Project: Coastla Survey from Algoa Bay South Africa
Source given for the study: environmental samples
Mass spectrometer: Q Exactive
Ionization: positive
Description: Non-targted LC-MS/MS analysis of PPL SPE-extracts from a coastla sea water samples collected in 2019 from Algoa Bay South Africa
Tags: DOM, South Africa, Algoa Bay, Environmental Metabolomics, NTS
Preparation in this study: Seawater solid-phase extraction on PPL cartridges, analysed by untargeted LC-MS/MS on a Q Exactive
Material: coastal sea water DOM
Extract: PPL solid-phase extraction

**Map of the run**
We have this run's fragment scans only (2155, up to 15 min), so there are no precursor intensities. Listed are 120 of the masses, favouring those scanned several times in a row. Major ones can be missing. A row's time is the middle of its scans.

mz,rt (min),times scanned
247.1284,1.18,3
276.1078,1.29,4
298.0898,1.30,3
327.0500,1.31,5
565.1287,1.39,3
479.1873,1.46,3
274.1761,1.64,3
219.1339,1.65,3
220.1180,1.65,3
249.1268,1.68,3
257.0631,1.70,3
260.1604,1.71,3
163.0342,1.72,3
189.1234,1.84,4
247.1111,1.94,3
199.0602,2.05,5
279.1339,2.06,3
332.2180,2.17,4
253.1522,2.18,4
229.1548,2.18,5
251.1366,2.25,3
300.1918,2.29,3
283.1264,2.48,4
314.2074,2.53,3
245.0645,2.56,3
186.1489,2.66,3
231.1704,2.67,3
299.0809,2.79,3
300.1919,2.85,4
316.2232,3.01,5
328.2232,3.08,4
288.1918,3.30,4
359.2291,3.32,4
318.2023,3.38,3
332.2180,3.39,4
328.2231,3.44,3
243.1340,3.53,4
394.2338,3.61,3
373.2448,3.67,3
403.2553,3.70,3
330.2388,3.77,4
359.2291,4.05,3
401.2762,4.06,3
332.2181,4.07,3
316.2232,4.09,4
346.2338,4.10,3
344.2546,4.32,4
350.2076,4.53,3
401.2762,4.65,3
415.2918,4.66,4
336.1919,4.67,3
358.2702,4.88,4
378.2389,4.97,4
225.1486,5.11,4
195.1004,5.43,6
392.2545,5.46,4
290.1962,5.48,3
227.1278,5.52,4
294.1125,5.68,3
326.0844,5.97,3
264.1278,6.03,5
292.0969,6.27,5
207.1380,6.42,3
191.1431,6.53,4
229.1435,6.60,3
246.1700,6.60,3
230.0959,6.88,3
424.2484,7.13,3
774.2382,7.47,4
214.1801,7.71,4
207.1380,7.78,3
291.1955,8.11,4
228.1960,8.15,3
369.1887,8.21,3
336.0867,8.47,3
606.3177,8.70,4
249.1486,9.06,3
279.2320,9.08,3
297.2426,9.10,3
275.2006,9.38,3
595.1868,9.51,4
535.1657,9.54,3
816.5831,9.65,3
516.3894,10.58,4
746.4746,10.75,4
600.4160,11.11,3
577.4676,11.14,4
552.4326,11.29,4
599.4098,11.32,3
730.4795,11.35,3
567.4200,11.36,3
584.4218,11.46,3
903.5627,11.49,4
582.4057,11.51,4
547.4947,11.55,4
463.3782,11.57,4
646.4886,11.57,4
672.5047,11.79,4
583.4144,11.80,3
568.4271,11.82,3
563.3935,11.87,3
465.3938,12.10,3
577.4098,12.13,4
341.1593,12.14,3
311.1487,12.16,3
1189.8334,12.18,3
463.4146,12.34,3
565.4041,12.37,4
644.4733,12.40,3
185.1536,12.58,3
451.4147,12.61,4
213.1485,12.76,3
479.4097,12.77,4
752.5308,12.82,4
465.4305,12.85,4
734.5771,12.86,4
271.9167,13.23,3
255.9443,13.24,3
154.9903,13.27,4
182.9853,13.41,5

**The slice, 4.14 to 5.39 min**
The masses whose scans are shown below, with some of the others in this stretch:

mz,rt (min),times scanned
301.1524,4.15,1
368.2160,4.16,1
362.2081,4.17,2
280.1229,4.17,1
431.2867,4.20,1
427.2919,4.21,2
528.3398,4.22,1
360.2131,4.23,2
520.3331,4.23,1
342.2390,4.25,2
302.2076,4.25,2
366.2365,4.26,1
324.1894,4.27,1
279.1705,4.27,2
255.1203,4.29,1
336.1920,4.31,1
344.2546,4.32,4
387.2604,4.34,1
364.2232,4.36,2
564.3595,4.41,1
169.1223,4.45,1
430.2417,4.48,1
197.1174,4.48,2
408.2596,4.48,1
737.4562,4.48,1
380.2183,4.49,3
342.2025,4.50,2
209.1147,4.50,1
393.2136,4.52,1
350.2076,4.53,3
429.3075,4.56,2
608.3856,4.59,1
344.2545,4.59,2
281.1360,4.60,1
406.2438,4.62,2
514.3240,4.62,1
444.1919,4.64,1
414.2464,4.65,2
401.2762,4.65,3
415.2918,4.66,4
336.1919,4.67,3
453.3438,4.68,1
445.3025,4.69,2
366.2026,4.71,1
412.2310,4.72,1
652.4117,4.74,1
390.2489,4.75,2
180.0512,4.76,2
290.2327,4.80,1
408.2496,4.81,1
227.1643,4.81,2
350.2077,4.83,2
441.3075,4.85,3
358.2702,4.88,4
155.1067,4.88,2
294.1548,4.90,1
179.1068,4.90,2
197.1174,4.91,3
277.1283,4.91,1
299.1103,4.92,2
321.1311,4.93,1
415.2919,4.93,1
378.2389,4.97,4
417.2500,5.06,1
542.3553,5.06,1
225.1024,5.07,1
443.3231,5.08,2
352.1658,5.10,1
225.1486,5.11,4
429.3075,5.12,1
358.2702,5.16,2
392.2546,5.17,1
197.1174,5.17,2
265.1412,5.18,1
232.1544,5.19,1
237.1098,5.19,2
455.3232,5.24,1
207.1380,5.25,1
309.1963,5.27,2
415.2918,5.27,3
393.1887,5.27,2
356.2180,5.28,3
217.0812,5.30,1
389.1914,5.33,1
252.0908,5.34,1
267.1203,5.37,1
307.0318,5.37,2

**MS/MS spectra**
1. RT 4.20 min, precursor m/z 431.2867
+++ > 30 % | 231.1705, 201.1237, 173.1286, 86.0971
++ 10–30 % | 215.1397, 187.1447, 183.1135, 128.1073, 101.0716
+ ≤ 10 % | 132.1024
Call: Likely formula C20H38N4O6 ([M+H]+, ion C20H39N4O6+).
Assigned peaks: 86.0971 = C5H12N+ | 101.0716 = C4H9N2O+ | 128.1073 = C7H14NO+ | 132.1024 = C6H14NO2+ | 173.1286 = C8H17N2O2+ | 183.1135 = C9H15N2O2+ | 187.1447 = C9H19N2O2+ | 201.1237 = C9H17N2O3+ | 215.1397 = C10H19N2O3+ | 231.1705 = C11H23N2O3+

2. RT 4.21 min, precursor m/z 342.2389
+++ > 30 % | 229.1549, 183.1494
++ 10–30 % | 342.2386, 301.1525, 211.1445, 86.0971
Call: Neutral formula C17H31N3O4 ([M+H]+); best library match diprotin A, SMILES CCC(C)C(N)C(=O)N1CCCC1C(=O)NC(C(=O)O)C(C)CC. Isomers are not excluded.
Assigned peaks: 86.0971 = C5H12N+ | 183.1494 = C10H19N2O+ | 211.1445 = C11H19N2O2+ | 229.1549 = C11H21N2O3+ | 342.2386 = C17H32N3O4+ (precursor)

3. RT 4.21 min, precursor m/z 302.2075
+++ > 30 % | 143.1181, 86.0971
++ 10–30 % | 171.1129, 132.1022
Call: Likely formula C14H27N3O4 ([M+H]+, ion C14H28N3O4+).
Assigned peaks: 86.0971 = C5H12N+ | 132.1022 = C6H14NO2+ | 143.1181 = C7H15N2O+ | 171.1129 = C8H15N2O2+
Structure candidates for C14H27N3O4 [M+H]+, most likely first: 17% Gly-Ile-Ile, CCC(C)C(NC(=O)C(NC(=O)CN)C(C)CC)C(=O)O | 5% Gly-Leu-Ile, CCC(C)C(NC(=O)C(CC(C)C)NC(=O)CN)C(=O)O | 4% Gly-Ile-Leu, CCC(C)C(NC(=O)CN)C(=O)NC(CC(C)C)C(=O)O | 74% none of these

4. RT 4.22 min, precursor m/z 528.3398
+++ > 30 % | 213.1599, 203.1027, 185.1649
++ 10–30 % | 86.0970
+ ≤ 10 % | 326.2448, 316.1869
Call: Likely formula C25H45N5O7 ([M+H]+, ion C25H46N5O7+). Class: Polypeptides.
Assigned peaks: 86.0970 = C5H12N+ | 185.1649 = C10H21N2O+ | 203.1027 = C8H15N2O4+ | 213.1599 = C11H21N2O2+ | 316.1869 = C14H26N3O5+ | 326.2448 = C17H32N3O3+
Structure candidates for C25H45N5O7 [M+H]+, most likely first: 11% CC(C)CC(NC(=O)C(N)C(C)C)C(=O)NC(CC(C)C)C(=O)N1CCCC1C(=O)NC(CO)C(=O)O | 89% none of these

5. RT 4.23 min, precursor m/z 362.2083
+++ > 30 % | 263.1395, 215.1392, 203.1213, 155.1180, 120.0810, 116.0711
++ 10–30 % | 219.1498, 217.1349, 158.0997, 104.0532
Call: Likely formula C19H27N3O4 ([M+H]+, ion C19H28N3O4+).
Assigned peaks: 116.0711 = C5H10NO2+ | 120.0810 = C8H10N+ | 155.1180 = C8H15N2O+ | 215.1392 = C10H19N2O3+ | 217.1349 = C13H17N2O+ | 219.1498 = C13H19N2O+ | 263.1395 = C14H19N2O3+ loss of C5H9NO
Structure candidates for C19H27N3O4 [M+H]+, most likely first: 49% Val-Pro-Phe, CC(C)C(N)C(=O)N1CCCC1C(=O)NC(Cc1ccccc1)C(=O)O | 4% Val-Phe-Pro, CC(C)C(N)C(=O)NC(Cc1ccccc1)C(=O)N1CCCC1C(=O)O | 4% Phe-Pro-Val, CC(C)C(NC(=O)C1CCCN1C(=O)C(N)Cc1ccccc1)C(=O)O | 43% none of these

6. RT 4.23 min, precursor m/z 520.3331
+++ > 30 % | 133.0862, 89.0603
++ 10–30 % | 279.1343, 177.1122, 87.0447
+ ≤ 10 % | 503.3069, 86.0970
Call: Neutral formula C22H46O12 ([M+NH4]+); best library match undecaethylene glycol, SMILES OCCOCCOCCOCCOCCOCCOCCOCCOCCOCCOCCO.
Assigned peaks: 87.0447 = C4H7O2+ | 89.0603 = C4H9O2+ (piece *CCOCCO) | 133.0862 = C6H13O3+ (piece *CCOCCOCCO) | 177.1122 = C8H17O4+ (piece *CCOCCOCCOCCO) | 503.3069 = C22H47O12+ loss of NH3

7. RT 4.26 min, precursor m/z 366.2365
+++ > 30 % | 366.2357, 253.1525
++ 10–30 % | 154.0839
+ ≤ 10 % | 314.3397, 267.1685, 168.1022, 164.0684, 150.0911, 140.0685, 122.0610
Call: Likely formula C17H33N3O4 ([M+Na]+, ion C17H33N3NaO4+).
Assigned peaks: 140.0685 = C5H11NNaO2+ | 150.0911 = C9H12NO+ | 154.0839 = C6H13NNaO2+ | 164.0684 = C7H11NNaO2+ | 168.1022 = C9H14NO2+ | 253.1525 = C11H22N2NaO3+ | 267.1685 = C12H24N2NaO3+ loss of C5H9NO | 366.2357 = C17H33N3NaO4+ (precursor)

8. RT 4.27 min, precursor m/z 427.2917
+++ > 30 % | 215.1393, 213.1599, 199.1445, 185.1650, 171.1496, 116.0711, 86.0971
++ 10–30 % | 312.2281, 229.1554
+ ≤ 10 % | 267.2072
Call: Likely formula C21H38N4O5 ([M+H]+, ion C21H39N4O5+).
Assigned peaks: 86.0971 = C5H12N+ | 116.0711 = C5H10NO2+ | 171.1496 = C9H19N2O+ | 185.1650 = C10H21N2O+ | 199.1445 = C10H19N2O2+ | 213.1599 = C11H21N2O2+ | 215.1393 = C10H19N2O3+ | 229.1554 = C11H21N2O3+ | 267.2072 = C15H27N2O2+ | 312.2281 = C16H30N3O3+
Structure candidates for C21H38N4O5 [M+H]+, most likely first: 5% CC(C)CC(N)C(=O)NC(C(=O)NC(C(=O)N1CCCC1C(=O)O)C(C)C)C(C)C (in silico) | 5% CCC(C)C(N)C(=O)NC(C(=O)NC(C(=O)N1CCCC1C(=O)O)C(C)C)C(C)C (in silico) | 90% none of these

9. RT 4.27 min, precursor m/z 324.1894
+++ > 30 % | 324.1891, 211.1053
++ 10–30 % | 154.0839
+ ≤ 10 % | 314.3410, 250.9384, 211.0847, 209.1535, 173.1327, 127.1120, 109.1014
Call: Likely formula C14H27N3O4 ([M+Na]+, ion C14H27N3NaO4+). Another ion of the same compound would help confirm this.
Assigned peaks: 109.1014 = C8H13+ | 127.1120 = C8H15O+ | 154.0839 = C6H13NNaO2+ | 209.1535 = C13H21O2+ | 211.1053 = C8H16N2NaO3+ | 324.1891 = C14H27N3NaO4+ (precursor)

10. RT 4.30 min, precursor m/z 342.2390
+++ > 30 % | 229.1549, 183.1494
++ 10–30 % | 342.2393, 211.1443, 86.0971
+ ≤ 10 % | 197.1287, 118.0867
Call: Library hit: diprotin A; C17H31N3O4; [M+H]+; CCC(C)C(N)C(=O)N1CCCC1C(=O)NC(C(=O)O)C(C)CC. A positional isomer or stereoisomer could give the same spectrum.
Assigned peaks: 86.0971 = C5H12N+ | 183.1494 = C10H19N2O+ | 211.1443 = C11H19N2O2+ | 229.1549 = C11H21N2O3+ | 342.2393 = C17H32N3O4+ (precursor)

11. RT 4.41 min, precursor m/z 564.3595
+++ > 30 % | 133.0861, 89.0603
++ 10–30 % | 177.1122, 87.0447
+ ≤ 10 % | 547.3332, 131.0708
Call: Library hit: dodecaethylene glycol; C24H50O13; [M+NH4]+; OCCOCCOCCOCCOCCOCCOCCOCCOCCOCCOCCOCCO.
Assigned peaks: 87.0447 = C4H7O2+ | 89.0603 = C4H9O2+ (piece *CCOCCO) | 131.0708 = C6H11O3+ | 133.0861 = C6H13O3+ (piece *CCOCCOCCO) | 177.1122 = C8H17O4+ (piece *CCOCCOCCOCCO) | 547.3332 = C24H51O13+ loss of NH3

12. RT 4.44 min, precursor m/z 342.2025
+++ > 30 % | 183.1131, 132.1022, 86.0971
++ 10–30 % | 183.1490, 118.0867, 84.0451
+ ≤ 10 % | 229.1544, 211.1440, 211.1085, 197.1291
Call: Likely formula C16H27N3O5 ([M+H]+, ion C16H28N3O5+).
Assigned peaks: 84.0451 = C4H6NO+ | 86.0971 = C5H12N+ | 118.0867 = C5H12NO2+ | 132.1022 = C6H14NO2+ | 183.1131 = C9H15N2O2+ | 183.1490 = C10H19N2O+ | 197.1291 = C10H17N2O2+ | 211.1085 = C10H15N2O3+ | 211.1440 = C11H19N2O2+ | 229.1544 = C11H21N2O3+

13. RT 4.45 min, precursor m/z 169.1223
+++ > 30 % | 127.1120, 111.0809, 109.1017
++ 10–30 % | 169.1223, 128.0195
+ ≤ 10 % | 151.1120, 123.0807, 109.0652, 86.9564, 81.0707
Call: Composition C10H17O2+; not identified further.
Assigned peaks: 81.0707 = C6H9+ loss of C4H8O2 | 109.0652 = C7H9O+ loss of C3H8O | 109.1017 = C8H13+ loss of C2H4O2 | 111.0809 = C7H11O+ loss of C3H6O | 123.0807 = C8H11O+ loss of C2H6O | 127.1120 = C8H15O+ loss of C2H2O | 151.1120 = C10H15O+ loss of H2O | 169.1223 = C10H17O2+ (precursor)

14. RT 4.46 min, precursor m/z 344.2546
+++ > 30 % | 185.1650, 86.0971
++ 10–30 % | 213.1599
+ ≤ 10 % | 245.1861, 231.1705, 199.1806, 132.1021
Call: Comes out with scan 7, and together they fit one molecule, C17H33N3O4, as [M+Na]+ there and [M+H]+ here. Tentatively Val-Leu-Ile, CCC(C)C(NC(=O)C(CC(C)C)NC(=O)C(N)C(C)C)C(=O)O or a related isomer (C17H33N3O4, [M+H]+). Class: Polypeptides.
Assigned peaks: 86.0971 = C5H12N+ | 185.1650 = C10H21N2O+ | 199.1806 = C11H23N2O+ | 213.1599 = C11H21N2O2+ | 231.1705 = C11H23N2O3+ | 245.1861 = C12H25N2O3+ loss of C5H9NO

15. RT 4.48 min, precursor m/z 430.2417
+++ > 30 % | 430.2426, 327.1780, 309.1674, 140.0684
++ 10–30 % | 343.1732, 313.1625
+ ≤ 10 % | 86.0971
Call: By mass alone: 86.0971 C5H12N+. Candidate ion formulas, none certain: C19H37NNaO8+ 0.14.

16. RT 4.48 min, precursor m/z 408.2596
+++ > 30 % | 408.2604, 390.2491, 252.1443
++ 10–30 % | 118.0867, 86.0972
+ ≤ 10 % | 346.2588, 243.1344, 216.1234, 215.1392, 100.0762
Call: Ion C19H38NO8+; neutral C19H37NO8, RDBE 2; structure open.
Assigned peaks: 86.0972 = C5H12N+ | 100.0762 = C5H10NO+ | 118.0867 = C5H12NO2+ | 216.1234 = C10H18NO4+ | 252.1443 = C10H22NO6+ | 346.2588 = C18H36NO5+ loss of CH2O3 | 390.2491 = C19H36NO7+ loss of H2O | 408.2604 = C19H38NO8+ (precursor)

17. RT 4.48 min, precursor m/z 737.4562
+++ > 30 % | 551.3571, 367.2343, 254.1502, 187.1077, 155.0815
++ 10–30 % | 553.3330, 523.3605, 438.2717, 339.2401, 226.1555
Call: By mass alone: 155.0815 C7H11N2O2+.

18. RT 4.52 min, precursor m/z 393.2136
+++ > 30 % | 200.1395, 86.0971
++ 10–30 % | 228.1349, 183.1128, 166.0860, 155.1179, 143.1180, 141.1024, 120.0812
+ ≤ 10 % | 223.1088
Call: Tentatively Asn-Ile-Phe, CCC(C)C(NC(=O)C(N)CC(N)=O)C(=O)NC(Cc1ccccc1)C(=O)O or a related isomer (C19H28N4O5, [M+H]+).
Assigned peaks: 86.0971 = C5H12N+ | 120.0812 = C8H10N+ | 141.1024 = C7H13N2O+ | 143.1180 = C7H15N2O+ | 155.1179 = C8H15N2O+ | 166.0860 = C9H12NO2+ | 183.1128 = C9H15N2O2+ | 200.1395 = C9H18N3O2+ | 223.1088 = C11H15N2O3+ | 228.1349 = C10H18N3O3+
Structure candidates for C19H28N4O5 [M+H]+, most likely first: 10% Asn-Ile-Phe, CCC(C)C(NC(=O)C(N)CC(N)=O)C(=O)NC(Cc1ccccc1)C(=O)O | 8% Asn-Leu-Phe, CC(C)CC(NC(=O)C(N)CC(N)=O)C(=O)NC(Cc1ccccc1)C(=O)O | 82% none of these

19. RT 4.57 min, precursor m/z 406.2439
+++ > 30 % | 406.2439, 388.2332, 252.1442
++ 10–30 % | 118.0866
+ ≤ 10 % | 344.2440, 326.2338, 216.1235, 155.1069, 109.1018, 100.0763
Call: Ion formula probably C19H36NO8+.
Assigned peaks: 100.0763 = C5H10NO+ | 109.1018 = C8H13+ | 118.0866 = C5H12NO2+ | 155.1069 = C9H15O2+ | 216.1235 = C10H18NO4+ | 252.1442 = C10H22NO6+ | 326.2338 = C18H32NO4+ loss of CH4O4 | 344.2440 = C18H34NO5+ loss of CH2O3 | 388.2332 = C19H34NO7+ loss of H2O | 406.2439 = C19H36NO8+ (precursor)

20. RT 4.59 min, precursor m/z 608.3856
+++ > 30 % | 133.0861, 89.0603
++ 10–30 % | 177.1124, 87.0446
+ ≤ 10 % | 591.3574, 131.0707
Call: Tentative: HO-PEG13-OH (C26H54O14, [M+NH4]+), OCCOCCOCCOCCOCCOCCOCCOCCOCCOCCOCCOCCOCCO, or a close isomer.
Assigned peaks: 87.0446 = C4H7O2+ | 89.0603 = C4H9O2+ | 133.0861 = C6H13O3+ | 177.1124 = C8H17O4+

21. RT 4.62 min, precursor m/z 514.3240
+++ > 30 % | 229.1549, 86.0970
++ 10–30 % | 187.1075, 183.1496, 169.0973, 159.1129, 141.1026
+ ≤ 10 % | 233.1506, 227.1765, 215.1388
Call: Ion formula probably C23H48NO11+. A better scan would help confirm this. Much of the strong signal is not assigned to this ion.

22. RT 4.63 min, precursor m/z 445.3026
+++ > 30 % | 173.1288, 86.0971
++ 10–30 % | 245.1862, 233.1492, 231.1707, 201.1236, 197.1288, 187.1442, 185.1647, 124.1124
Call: Likely formula C21H40N4O6 ([M+H]+, ion C21H41N4O6+).
Assigned peaks: 86.0971 = C5H12N+ | 124.1124 = C8H14N+ | 173.1288 = C8H17N2O2+ | 185.1647 = C10H21N2O+ | 187.1442 = C9H19N2O2+ | 197.1288 = C10H17N2O2+ | 201.1236 = C9H17N2O3+ | 231.1707 = C11H23N2O3+ | 233.1492 = C10H21N2O4+ | 245.1862 = C12H25N2O3+

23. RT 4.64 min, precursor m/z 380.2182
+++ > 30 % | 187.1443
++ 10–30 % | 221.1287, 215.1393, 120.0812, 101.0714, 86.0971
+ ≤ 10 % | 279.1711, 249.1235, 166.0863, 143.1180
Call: Likely formula C19H29N3O5 ([M+H]+, ion C19H30N3O5+). Class: Polypeptides.
Assigned peaks: 86.0971 = C5H12N+ | 101.0714 = C4H9N2O+ | 120.0812 = C8H10N+ | 143.1180 = C7H15N2O+ | 166.0863 = C9H12NO2+ | 187.1443 = C9H19N2O2+ | 215.1393 = C10H19N2O3+ | 221.1287 = C12H17N2O2+ | 249.1235 = C13H17N2O3+ | 279.1711 = C15H23N2O3+
Structure candidates for C19H29N3O5 [M+H]+, most likely first: 16% Thr-Phe-Ile, CCC(C)C(NC(=O)C(Cc1ccccc1)NC(=O)C(N)C(C)O)C(=O)O | 5% Thr-Phe-Leu, CC(C)CC(NC(=O)C(Cc1ccccc1)NC(=O)C(N)C(C)O)C(=O)O | 79% none of these

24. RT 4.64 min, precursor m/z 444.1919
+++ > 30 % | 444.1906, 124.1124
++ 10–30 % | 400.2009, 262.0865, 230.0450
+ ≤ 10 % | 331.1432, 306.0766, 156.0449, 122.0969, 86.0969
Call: Candidate ion formulas, none certain: C26H26N3O4+ 0.66. Top candidate: [M+H]+ of C26H25N3O4. Assuming C26H26N3O4+: fragment formulas: 306.0766 C18H12NO4+, 262.0865 C17H12NO2+, 230.0450 C12H8NO4+, 156.0449 C10H6NO+, 124.1124 C8H14N+, 122.0969 C8H12N+, 86.0969 C5H12N+.

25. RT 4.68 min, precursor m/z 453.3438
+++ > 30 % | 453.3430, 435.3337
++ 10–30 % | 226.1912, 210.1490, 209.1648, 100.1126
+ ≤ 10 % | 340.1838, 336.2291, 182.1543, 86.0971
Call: Composition C24H45N4O4+; not identified further. Class: Lactams.
Assigned peaks: 86.0971 = C5H12N+ | 100.1126 = C6H14N+ | 182.1543 = C11H20NO+ | 209.1648 = C12H21N2O+ | 210.1490 = C12H20NO2+ | 226.1912 = C12H24N3O+ | 336.2291 = C18H30N3O3+ | 435.3337 = C24H43N4O3+ loss of H2O | 453.3430 = C24H45N4O4+ (precursor)

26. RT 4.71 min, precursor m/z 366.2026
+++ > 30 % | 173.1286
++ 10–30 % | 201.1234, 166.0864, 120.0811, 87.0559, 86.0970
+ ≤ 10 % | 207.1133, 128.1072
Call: Tentatively Ser-Leu-Phe, CC(C)CC(NC(=O)C(N)CO)C(=O)NC(Cc1ccccc1)C(=O)O or a related isomer (C18H27N3O5, [M+H]+). Class: Polypeptides.
Assigned peaks: 86.0970 = C5H12N+ | 87.0559 = C3H7N2O+ | 120.0811 = C8H10N+ | 166.0864 = C9H12NO2+ | 173.1286 = C8H17N2O2+ | 201.1234 = C9H17N2O3+ | 207.1133 = C11H15N2O2+
Structure candidates for C18H27N3O5 [M+H]+, most likely first: 26% Ser-Leu-Phe, CC(C)CC(NC(=O)C(N)CO)C(=O)NC(Cc1ccccc1)C(=O)O | 7% Ser-Ile-Phe, CCC(C)C(NC(=O)C(N)CO)C(=O)NC(Cc1ccccc1)C(=O)O | 67% none of these

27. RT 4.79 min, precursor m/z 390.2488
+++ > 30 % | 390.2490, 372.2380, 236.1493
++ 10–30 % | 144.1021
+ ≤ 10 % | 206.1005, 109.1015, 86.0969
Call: Level 4: C19H35NO7 | [M+H]+.
Assigned peaks: 86.0969 = C5H12N+ | 109.1015 = C8H13+ | 144.1021 = C7H14NO2+ | 236.1493 = C10H22NO5+ | 372.2380 = C19H34NO6+ loss of H2O | 390.2490 = C19H36NO7+ (precursor)

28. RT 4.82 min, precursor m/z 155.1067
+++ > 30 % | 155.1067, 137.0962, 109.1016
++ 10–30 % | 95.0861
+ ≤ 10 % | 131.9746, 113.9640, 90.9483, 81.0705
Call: Likely formula C9H14O2 ([M+H]+, ion C9H15O2+).
Assigned peaks: 95.0861 = C7H11+ loss of C2H4O2 | 109.1016 = C8H13+ loss of CH2O2 | 137.0962 = C9H13O+ loss of H2O | 155.1067 = C9H15O2+ (precursor)
Structure candidates for C9H14O2 [M+H]+, most likely first: 43% 2-nonen-4-olide, CCCCCC1C=CC(=O)O1 | 5% 2-butan-2-yl-2,3-dihydropyran-6-one, CCC(C)C1CC=CC(=O)O1 | 3% 2-butyl-3-methyl-2H-furan-5-one, CCCCC1OC(=O)C=C1C | 49% none of these

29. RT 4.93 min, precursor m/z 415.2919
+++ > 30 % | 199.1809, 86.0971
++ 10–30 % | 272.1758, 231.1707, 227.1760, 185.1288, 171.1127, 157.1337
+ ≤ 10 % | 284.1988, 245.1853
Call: Likely formula C20H38N4O5 ([M+H]+, ion C20H39N4O5+).
Assigned peaks: 86.0971 = C5H12N+ | 157.1337 = C8H17N2O+ | 171.1127 = C8H15N2O2+ | 185.1288 = C9H17N2O2+ | 199.1809 = C11H23N2O+ | 227.1760 = C12H23N2O2+ | 231.1707 = C11H23N2O3+

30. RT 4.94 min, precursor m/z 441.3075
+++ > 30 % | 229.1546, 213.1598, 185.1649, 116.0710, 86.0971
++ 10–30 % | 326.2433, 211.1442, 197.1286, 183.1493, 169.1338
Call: Likely formula C22H40N4O5 ([M+H]+, ion C22H41N4O5+).
Assigned peaks: 86.0971 = C5H12N+ | 116.0710 = C5H10NO2+ | 169.1338 = C9H17N2O+ | 183.1493 = C10H19N2O+ | 185.1649 = C10H21N2O+ | 197.1286 = C10H17N2O2+ | 211.1442 = C11H19N2O2+ | 213.1598 = C11H21N2O2+ | 229.1546 = C11H21N2O3+

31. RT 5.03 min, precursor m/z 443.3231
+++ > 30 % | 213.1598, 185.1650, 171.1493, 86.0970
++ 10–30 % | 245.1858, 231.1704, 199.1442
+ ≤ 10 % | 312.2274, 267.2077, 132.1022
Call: Likely formula C22H42N4O5 ([M+H]+, ion C22H43N4O5+).
Assigned peaks: 86.0970 = C5H12N+ | 132.1022 = C6H14NO2+ | 171.1493 = C9H19N2O+ | 185.1650 = C10H21N2O+ | 199.1442 = C10H19N2O2+ | 213.1598 = C11H21N2O2+ | 231.1704 = C11H23N2O3+ | 245.1858 = C12H25N2O3+

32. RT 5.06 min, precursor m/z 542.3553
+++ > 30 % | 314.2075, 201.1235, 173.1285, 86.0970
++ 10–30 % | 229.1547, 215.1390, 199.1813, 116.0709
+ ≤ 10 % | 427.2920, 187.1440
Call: Likely formula C26H47N5O7 ([M+H]+, ion C26H48N5O7+).
Assigned peaks: 86.0970 = C5H12N+ | 116.0709 = C5H10NO2+ | 173.1285 = C8H17N2O2+ | 187.1440 = C9H19N2O2+ | 199.1813 = C11H23N2O+ | 201.1235 = C9H17N2O3+ | 215.1390 = C10H19N2O3+ | 229.1547 = C11H21N2O3+ | 314.2075 = C15H28N3O4+ | 427.2920 = C21H39N4O5+

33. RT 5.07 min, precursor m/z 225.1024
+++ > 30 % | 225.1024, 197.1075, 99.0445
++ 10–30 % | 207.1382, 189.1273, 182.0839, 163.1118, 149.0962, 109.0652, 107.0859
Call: Ion formula probably C14H13N2O+.

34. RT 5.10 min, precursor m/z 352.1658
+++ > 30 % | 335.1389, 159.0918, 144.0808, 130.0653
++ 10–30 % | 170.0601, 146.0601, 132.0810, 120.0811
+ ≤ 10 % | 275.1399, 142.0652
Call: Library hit: Trp-Phe; C20H21N3O3; [M+H]+; c1[nH]c2ccccc2c1CC(N)C(=O)NC(Cc1ccccc1)C(=O)O. Class: Carboxylic acids and derivatives.
Assigned peaks: 120.0811 = C8H10N+ phenylalanine immonium | 130.0653 = C9H8N+ indolylmethyl (quinolinium) | 132.0810 = C9H10N+ (piece *Cc1c[nH]c2ccccc12) | 142.0652 = C10H8N+ | 144.0808 = C10H10N+ | 146.0601 = C9H8NO+ | 159.0918 = C10H11N2+ tryptophan immonium | 170.0601 = C11H8NO+ | 335.1389 = C20H19N2O3+ loss of NH3

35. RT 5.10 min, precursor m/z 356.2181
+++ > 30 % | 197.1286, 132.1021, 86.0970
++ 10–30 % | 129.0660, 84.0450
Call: Composition C17H30N3O5+; not identified further.
Assigned peaks: 84.0450 = C4H6NO+ | 86.0970 = C5H12N+ | 129.0660 = C5H9N2O2+ | 132.1021 = C6H14NO2+ | 197.1286 = C10H17N2O2+

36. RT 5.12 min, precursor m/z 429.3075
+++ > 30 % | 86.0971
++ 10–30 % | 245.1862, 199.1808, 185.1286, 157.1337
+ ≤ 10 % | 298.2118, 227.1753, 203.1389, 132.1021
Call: Likely formula C21H40N4O5 ([M+H]+, ion C21H41N4O5+).
Assigned peaks: 86.0971 = C5H12N+ | 157.1337 = C8H17N2O+ | 185.1286 = C9H17N2O2+ | 199.1808 = C11H23N2O+ | 203.1389 = C9H19N2O3+ | 227.1753 = C12H23N2O2+ | 245.1862 = C12H25N2O3+

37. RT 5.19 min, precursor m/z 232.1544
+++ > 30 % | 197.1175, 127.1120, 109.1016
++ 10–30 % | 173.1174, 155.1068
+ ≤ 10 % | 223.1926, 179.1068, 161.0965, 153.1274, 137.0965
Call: Composition C11H22NO4+; not identified further.
Assigned peaks: 109.1016 = C8H13+ | 127.1120 = C8H15O+ | 137.0965 = C9H13O+ | 153.1274 = C10H17O+ loss of CH5NO3 | 155.1068 = C9H15O2+ loss of C2H7NO2 | 161.0965 = C11H13O+ | 173.1174 = C9H17O3+ loss of C2H5NO | 179.1068 = C11H15O2+ loss of 2 H2O + NH3 | 197.1175 = C11H17O3+ loss of H2O + NH3

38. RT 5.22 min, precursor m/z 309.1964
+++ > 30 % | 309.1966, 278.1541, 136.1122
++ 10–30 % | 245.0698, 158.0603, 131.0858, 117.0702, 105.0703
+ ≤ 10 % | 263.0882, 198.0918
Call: Composition C20H25N2O+; not identified further.
Assigned peaks: 105.0703 = C8H9+ | 117.0702 = C9H9+ | 131.0858 = C10H11+ | 136.1122 = C9H14N+ | 158.0603 = C10H8NO+ | 198.0918 = C13H12NO+ | 278.1541 = C19H20NO+ loss of CH5N | 309.1966 = C20H25N2O+ (precursor)

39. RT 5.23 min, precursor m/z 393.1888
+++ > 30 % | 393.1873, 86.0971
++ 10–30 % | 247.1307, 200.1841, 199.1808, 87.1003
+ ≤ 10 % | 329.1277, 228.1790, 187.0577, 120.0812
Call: Precursor loses C6H10O4 to 247.1307. By mass alone: 120.0812 C8H10N+, 86.0971 C5H12N+. Commonly read as 86.0971 (leucine or isoleucine immonium), though other structures fit.

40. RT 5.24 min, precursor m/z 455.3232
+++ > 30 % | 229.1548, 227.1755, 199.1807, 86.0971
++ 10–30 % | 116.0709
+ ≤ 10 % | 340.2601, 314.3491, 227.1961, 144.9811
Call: Likely formula C23H42N4O5 ([M+H]+, ion C23H43N4O5+). Class: Polypeptides.
Assigned peaks: 86.0971 = C5H12N+ | 116.0709 = C5H10NO2+ | 199.1807 = C11H23N2O+ | 227.1755 = C12H23N2O2+ | 229.1548 = C11H21N2O3+ | 340.2601 = C18H34N3O3+

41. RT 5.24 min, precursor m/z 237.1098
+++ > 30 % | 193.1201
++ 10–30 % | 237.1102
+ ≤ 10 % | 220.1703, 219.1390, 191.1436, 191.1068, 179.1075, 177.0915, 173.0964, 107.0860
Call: Likely formula C11H18O4 ([M+Na]+, ion C11H18NaO4+).
Assigned peaks: 107.0860 = C8H11+ | 193.1201 = C10H18NaO2+ loss of CO2 | 237.1102 = C11H18NaO4+ (precursor)

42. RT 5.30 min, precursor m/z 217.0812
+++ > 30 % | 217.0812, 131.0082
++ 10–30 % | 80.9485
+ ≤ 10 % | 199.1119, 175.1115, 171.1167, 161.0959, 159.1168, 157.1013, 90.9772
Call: By mass alone: 157.1013 C12H13+.

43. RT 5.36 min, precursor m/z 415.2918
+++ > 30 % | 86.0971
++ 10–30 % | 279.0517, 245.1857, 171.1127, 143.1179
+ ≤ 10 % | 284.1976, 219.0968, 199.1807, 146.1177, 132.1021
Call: Likely formula C20H38N4O5 ([M+H]+, ion C20H39N4O5+).
Assigned peaks: 86.0971 = C5H12N+ | 132.1021 = C6H14NO2+ | 143.1179 = C7H15N2O+ | 146.1177 = C7H16NO2+ | 171.1127 = C8H15N2O2+ | 199.1807 = C11H23N2O+ | 245.1857 = C12H25N2O3+ | 284.1976 = C14H26N3O3+

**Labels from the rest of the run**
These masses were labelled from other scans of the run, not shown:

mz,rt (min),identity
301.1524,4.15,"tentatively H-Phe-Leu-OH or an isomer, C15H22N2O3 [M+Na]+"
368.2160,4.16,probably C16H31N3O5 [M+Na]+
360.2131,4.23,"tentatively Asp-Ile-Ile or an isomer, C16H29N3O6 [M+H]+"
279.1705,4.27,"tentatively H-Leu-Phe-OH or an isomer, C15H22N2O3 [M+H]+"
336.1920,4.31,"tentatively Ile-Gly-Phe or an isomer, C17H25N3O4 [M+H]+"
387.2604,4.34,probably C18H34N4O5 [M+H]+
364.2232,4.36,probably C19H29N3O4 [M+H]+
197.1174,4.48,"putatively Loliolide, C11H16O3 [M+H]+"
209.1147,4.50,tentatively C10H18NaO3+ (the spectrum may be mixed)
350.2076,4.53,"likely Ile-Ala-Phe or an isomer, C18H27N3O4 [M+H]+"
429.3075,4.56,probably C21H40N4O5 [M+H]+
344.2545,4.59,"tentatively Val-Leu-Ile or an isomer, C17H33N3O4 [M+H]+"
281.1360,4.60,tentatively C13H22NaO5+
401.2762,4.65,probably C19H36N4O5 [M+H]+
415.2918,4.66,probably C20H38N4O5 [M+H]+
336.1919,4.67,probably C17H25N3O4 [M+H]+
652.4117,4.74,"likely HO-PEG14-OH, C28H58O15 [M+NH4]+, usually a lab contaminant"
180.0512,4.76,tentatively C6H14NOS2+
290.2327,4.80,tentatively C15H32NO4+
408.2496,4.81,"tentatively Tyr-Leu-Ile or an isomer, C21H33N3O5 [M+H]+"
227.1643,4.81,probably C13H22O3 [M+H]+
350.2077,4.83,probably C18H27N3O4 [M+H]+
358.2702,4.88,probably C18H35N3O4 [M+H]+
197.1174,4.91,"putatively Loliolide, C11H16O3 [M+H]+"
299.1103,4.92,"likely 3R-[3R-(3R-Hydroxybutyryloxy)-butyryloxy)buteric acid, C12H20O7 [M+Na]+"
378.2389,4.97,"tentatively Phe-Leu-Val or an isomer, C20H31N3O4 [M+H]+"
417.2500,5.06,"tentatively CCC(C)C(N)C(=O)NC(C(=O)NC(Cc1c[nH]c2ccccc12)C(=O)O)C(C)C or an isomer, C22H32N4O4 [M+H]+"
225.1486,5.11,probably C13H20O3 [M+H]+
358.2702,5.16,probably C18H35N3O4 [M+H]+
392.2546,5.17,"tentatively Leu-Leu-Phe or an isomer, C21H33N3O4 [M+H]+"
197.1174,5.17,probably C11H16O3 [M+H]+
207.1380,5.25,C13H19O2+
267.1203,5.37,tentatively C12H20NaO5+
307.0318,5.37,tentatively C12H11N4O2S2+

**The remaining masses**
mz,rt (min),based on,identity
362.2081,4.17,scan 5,probably C19H27N3O4 [M+H]+
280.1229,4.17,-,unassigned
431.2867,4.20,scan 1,probably C20H38N4O6 [M+H]+
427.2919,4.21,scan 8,probably C21H38N4O5 [M+H]+
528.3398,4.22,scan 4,probably C25H45N5O7 [M+H]+
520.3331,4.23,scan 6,"putatively undecaethylene glycol, C22H46O12 [M+NH4]+, usually a lab contaminant"
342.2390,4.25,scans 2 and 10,"putatively diprotin A or an isomer, C17H31N3O4 [M+H]+"
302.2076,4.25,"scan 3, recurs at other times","probably C14H27N3O4 [M+H]+ (perhaps background, or a peak's tail)"
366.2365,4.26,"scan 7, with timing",probably [M+Na]+ of the molecule that gives 344.2546 (tentatively Val-Leu-Ile or an isomer)
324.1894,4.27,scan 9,probably C14H27N3O4 [M+Na]+
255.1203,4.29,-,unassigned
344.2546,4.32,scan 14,"tentatively Val-Leu-Ile or an isomer, C17H33N3O4 [M+H]+"
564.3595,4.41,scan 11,"putatively dodecaethylene glycol, C24H50O13 [M+NH4]+, usually a lab contaminant"
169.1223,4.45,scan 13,C10H17O2+
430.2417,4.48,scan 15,unassigned
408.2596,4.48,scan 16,C19H38NO8+
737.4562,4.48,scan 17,unassigned
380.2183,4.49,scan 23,probably C19H29N3O5 [M+H]+
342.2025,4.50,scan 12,probably C16H27N3O5 [M+H]+
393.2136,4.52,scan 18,"tentatively Asn-Ile-Phe or an isomer, C19H28N4O5 [M+H]+"
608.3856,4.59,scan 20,"tentatively HO-PEG13-OH or an isomer, C26H54O14 [M+NH4]+, usually a lab contaminant"
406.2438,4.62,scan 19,tentatively C19H36NO8+
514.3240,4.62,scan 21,tentatively C23H48NO11+ (the spectrum may be mixed)
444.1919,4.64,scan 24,unassigned
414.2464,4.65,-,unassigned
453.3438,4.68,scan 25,C24H45N4O4+
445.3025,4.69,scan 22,probably C21H40N4O6 [M+H]+
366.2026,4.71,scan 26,"tentatively Ser-Leu-Phe or an isomer, C18H27N3O5 [M+H]+"
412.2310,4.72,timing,probably [M+Na]+ of the molecule that gives 390.2489 (C19H35NO7)
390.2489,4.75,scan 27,probably C19H35NO7 [M+H]+
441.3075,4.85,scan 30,probably C22H40N4O5 [M+H]+
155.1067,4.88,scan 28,probably C9H14O2 [M+H]+
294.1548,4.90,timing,probably [M+NH4]+ of the molecule that gives 299.1103 (C12H20O7)
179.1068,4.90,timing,probably [M+H-H2O]+ of the molecule that gives 197.1174 (putatively Loliolide)
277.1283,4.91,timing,probably [M+H]+ of the molecule that gives 299.1103 (C12H20O7)
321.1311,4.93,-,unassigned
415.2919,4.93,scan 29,probably C20H38N4O5 [M+H]+
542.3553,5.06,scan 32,probably C26H47N5O7 [M+H]+
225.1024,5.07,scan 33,tentatively C14H13N2O+
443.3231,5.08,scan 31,probably C22H42N4O5 [M+H]+
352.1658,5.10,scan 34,"putatively Trp-Phe, C20H21N3O3 [M+H]+"
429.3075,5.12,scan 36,probably C21H40N4O5 [M+H]+
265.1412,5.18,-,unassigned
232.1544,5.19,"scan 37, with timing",probably [M+NH4]+ of the molecule that gives 237.1098 (C11H18O4)
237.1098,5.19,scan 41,probably C11H18O4 [M+Na]+
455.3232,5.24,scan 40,probably C23H42N4O5 [M+H]+
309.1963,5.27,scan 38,C20H25N2O+
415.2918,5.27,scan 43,probably C20H38N4O5 [M+H]+
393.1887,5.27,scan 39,unassigned
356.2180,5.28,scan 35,C17H30N3O5+
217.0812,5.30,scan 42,unassigned
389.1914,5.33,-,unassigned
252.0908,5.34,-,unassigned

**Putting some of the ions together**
- At 4.32 min, 2 masses probably come from one molecule, tentatively Val-Leu-Ile or an isomer (C17H33N3O4): 344.2546 [M+H]+ and 366.2365 [M+Na]+.
- At 4.75 min, 2 masses probably come from one molecule, C19H35NO7: 390.2489 [M+H]+ and 412.2310 [M+Na]+.
- At 4.91 min, 2 masses probably come from one molecule, putatively Loliolide (C11H16O3): 197.1174 [M+H]+ and 179.1068 [M+H-H2O]+.
- At 4.92 min, 3 masses probably come from one molecule, likely 3R-[3R-(3R-Hydroxybutyryloxy)-butyryloxy)buteric acid (C12H20O7): 299.1103 [M+Na]+, 277.1283 [M+H]+ and 294.1548 [M+NH4]+.
- At 5.19 min, 2 masses probably come from one molecule, C11H18O4: 237.1098 [M+Na]+ and 232.1544 [M+NH4]+.